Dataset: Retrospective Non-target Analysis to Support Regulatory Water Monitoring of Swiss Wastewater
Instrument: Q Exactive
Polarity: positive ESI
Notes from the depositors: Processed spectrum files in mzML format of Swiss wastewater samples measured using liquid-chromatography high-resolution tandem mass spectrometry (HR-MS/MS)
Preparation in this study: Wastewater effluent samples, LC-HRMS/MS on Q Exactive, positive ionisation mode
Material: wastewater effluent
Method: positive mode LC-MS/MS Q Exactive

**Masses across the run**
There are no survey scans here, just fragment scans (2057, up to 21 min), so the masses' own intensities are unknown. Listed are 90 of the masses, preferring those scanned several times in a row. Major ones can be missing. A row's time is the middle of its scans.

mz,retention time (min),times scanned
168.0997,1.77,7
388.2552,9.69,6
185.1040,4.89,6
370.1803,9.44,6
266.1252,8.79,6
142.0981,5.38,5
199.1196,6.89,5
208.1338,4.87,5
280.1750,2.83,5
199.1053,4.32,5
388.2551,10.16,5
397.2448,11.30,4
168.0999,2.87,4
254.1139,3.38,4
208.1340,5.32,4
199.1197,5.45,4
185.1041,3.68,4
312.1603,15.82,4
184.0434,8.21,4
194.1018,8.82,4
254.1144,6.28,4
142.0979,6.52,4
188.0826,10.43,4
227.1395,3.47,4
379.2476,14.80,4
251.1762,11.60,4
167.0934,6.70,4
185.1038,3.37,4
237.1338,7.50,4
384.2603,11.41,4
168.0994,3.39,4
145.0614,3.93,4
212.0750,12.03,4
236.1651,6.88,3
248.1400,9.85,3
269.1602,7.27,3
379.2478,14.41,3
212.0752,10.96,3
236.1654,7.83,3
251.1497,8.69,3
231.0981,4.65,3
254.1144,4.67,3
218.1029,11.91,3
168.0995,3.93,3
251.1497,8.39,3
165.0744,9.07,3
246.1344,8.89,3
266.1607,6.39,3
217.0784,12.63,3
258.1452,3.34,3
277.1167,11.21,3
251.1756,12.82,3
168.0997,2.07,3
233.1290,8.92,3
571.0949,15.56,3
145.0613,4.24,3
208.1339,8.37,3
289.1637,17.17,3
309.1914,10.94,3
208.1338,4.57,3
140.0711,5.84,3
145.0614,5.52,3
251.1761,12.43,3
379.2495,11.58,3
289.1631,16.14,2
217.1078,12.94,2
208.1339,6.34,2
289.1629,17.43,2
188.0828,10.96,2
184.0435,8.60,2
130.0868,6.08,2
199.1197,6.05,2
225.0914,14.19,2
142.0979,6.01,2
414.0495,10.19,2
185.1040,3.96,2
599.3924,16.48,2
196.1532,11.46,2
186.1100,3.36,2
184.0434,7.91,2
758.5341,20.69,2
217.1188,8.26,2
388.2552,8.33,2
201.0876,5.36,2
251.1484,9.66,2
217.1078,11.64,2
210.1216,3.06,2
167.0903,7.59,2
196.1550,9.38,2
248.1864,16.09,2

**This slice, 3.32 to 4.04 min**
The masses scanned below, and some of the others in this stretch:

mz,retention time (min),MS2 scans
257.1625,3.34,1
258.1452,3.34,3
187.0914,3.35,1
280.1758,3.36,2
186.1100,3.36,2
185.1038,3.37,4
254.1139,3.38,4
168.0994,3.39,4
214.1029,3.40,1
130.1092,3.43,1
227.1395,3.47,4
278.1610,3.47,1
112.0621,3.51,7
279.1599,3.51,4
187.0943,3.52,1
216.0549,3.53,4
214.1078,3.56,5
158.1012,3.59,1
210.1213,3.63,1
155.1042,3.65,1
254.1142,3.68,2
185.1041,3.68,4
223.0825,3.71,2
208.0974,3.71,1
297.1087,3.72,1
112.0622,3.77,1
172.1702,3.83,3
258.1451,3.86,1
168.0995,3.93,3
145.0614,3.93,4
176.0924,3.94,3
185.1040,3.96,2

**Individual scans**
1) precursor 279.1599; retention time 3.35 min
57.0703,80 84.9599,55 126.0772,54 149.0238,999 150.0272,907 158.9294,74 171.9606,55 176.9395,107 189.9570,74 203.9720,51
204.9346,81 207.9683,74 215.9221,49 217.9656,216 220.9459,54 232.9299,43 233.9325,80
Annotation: Tentatively Dibutyl phthalate, CCCCOC(=O)c1ccccc1C(=O)OCCCC or a related isomer (C16H22O4, [M+H]+). Some main peaks are unassigned, so the spectrum may be mixed.

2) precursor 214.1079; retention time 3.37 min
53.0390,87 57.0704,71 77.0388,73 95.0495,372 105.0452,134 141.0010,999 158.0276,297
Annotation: Ion formula probably C10H16NO4+. This spectrum alone may not be enough to confirm it. Some main peaks are unassigned, so the spectrum may be mixed.

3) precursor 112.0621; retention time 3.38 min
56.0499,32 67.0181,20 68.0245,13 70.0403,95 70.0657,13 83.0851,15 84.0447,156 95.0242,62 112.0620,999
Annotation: Ion formula C3H6N5+; adduct and structure open.

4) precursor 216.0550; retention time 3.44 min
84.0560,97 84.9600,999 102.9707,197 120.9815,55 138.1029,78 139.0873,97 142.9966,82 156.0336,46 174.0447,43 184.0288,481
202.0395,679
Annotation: Probably not a sample metabolite as such: calcium adduct ion, CaC7H14NO4+. Estimated probability 0.68.

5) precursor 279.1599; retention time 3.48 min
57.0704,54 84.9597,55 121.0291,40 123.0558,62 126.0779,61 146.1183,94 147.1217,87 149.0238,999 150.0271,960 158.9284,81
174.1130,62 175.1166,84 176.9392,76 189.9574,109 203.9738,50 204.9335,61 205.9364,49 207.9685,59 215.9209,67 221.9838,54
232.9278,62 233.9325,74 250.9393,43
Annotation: Ion C16H23O4+, likely [M+H]+ of C16H22O4; structure open. Some main peaks are unassigned, so the spectrum may be mixed.

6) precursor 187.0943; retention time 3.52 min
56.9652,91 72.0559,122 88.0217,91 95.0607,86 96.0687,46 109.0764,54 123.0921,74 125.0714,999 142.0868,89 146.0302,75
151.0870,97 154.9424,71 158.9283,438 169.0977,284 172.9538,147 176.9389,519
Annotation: Low-mass fragments fit 142.0868 C7H12NO2+, 125.0714 C6H9N2O+, 123.0921 C7H11N2+, 109.0764 C6H9N2+, 95.0607 C5H7N2+, 72.0559 C2H6N3+.

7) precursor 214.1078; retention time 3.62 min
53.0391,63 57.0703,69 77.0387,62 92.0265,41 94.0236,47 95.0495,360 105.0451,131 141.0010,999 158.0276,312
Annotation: Ion formula probably C10H16NO4+. This spectrum alone may not be enough to confirm it. Some main peaks are unassigned, so the spectrum may be mixed.

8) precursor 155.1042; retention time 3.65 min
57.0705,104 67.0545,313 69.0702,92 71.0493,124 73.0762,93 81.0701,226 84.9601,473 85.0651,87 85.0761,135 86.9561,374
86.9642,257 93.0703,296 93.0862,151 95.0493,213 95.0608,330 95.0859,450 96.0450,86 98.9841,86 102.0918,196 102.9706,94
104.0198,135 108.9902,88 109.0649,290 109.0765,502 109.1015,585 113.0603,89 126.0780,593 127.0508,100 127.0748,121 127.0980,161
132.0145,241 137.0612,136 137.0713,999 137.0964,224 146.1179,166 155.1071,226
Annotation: Low-mass fragments fit 127.0980 C5H11N4+, 109.0765 C6H9N2+, 109.0649 C7H9O+, 102.0918 C5H12NO+, 96.0450 C5H6NO+, 95.0608 C5H7N2+, 95.0493 C6H7O+, 85.0761 C4H9N2+, 85.0651 C5H9O+, 81.0701 C6H9+, 57.0705 C4H9+.

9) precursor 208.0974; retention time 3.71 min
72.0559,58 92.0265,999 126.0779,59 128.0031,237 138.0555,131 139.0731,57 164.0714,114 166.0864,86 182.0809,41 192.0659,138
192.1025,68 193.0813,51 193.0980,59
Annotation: Ion formula C11H14NO3+; adduct and structure open. Estimated probability 0.93.
Peaks:
- 92.0265 C6H4O+•
- 138.0555 C7H8NO2+ loss of C4H6O
- 164.0714 C9H10NO2+ loss of C2H4O
- 166.0864 C9H12NO2+ loss of C2H2O
- 182.0809 C9H12NO3+ loss of C2H2
- 192.0659 C10H10NO3+ loss of CH4

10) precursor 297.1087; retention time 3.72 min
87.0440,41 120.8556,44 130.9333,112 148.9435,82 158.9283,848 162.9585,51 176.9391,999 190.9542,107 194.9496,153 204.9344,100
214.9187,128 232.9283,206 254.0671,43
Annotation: Likely inorganic or metal-containing ion. Estimated probability 0.80.

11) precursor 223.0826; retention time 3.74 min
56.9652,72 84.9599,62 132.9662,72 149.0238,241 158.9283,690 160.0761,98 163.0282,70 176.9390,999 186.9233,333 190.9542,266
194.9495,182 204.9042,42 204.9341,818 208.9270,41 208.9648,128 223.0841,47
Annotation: Likely inorganic or metal-containing ion. Estimated probability 0.80.

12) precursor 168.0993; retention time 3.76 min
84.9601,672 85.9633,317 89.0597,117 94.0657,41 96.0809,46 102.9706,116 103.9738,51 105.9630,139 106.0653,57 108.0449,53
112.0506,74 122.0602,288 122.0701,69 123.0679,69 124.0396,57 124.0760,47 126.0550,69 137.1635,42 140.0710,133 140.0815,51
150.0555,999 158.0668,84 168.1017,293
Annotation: Ion formula probably C5H10N7+. A better scan would help confirm this.

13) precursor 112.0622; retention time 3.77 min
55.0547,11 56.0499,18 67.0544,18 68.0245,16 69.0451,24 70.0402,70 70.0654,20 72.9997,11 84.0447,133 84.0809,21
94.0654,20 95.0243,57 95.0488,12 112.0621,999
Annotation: Ion formula C3H6N5+; adduct and structure open.

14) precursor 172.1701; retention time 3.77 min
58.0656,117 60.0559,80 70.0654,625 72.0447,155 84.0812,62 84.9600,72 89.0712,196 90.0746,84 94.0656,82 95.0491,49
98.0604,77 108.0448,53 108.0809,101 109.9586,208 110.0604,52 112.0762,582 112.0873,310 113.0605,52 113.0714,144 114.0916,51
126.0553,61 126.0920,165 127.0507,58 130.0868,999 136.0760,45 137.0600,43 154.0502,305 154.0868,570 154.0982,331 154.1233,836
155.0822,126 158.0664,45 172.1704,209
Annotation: Ion C10H22NO+, likely [M+H]+ of C10H21NO; structure open.

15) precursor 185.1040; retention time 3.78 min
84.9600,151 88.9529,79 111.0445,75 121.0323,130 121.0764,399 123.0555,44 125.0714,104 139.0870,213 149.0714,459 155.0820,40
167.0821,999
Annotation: Ion formula probably C7H13N4O2+. Some main peaks are unassigned, so the spectrum may be mixed.

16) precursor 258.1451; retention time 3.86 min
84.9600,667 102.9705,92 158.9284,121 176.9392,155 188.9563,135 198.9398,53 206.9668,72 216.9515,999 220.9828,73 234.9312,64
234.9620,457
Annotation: Likely inorganic or metal-containing ion. Estimated probability 0.80.

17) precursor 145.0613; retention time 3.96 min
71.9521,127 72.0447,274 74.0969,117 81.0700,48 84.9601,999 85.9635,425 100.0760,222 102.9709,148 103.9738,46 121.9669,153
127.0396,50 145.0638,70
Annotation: Ion formula probably C5H9N2O3+. This spectrum alone may not be enough to confirm it. Some main peaks are unassigned, so the spectrum may be mixed.

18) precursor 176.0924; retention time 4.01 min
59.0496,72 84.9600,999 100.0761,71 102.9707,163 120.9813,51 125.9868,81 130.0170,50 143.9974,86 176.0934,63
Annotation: Ion formula probably C7H14NO4+.

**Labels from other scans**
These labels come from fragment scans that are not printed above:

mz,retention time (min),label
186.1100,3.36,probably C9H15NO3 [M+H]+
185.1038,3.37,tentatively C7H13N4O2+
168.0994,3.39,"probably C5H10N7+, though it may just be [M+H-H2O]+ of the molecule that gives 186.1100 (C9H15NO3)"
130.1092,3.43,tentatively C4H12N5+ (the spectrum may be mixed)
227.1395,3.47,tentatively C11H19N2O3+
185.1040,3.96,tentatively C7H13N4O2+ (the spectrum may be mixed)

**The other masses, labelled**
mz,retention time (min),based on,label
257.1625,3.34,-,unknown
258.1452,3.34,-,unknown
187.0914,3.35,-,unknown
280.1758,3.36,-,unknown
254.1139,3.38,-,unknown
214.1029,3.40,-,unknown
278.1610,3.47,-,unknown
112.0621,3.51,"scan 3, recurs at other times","probably C3H6N5+ (perhaps background, or a peak's tail)"
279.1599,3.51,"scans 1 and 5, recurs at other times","tentatively Dibutyl phthalate or an isomer, C16H22O4 [M+H]+ (the spectrum may be mixed), usually a lab contaminant (perhaps background, or a peak's tail)"
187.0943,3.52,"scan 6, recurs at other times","unknown (perhaps background, or a peak's tail)"
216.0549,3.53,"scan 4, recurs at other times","probably a calcium adduct ion (perhaps background, or a peak's tail)"
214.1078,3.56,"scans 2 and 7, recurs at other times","tentatively C10H16NO4+ (the spectrum may be mixed) (perhaps background, or a peak's tail)"
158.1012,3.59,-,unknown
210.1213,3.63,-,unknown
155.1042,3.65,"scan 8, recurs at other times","unknown (perhaps background, or a peak's tail)"
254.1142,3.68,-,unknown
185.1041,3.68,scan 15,tentatively C7H13N4O2+ (the spectrum may be mixed)
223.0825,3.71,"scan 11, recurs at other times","probably an inorganic or metal-containing ion (perhaps background, or a peak's tail)"
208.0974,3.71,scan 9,C11H14NO3+
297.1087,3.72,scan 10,probably an inorganic or metal-containing ion
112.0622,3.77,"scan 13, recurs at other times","probably C3H6N5+ (perhaps background, or a peak's tail)"
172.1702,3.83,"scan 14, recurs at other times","probably C10H21NO [M+H]+ (perhaps background, or a peak's tail)"
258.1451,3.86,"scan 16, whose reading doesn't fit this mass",unknown
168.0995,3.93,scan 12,tentatively C5H10N7+
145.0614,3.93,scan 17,tentatively C5H9N2O3+ (the spectrum may be mixed)
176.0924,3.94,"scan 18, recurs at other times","tentatively C7H14NO4+ (perhaps background, or a peak's tail)"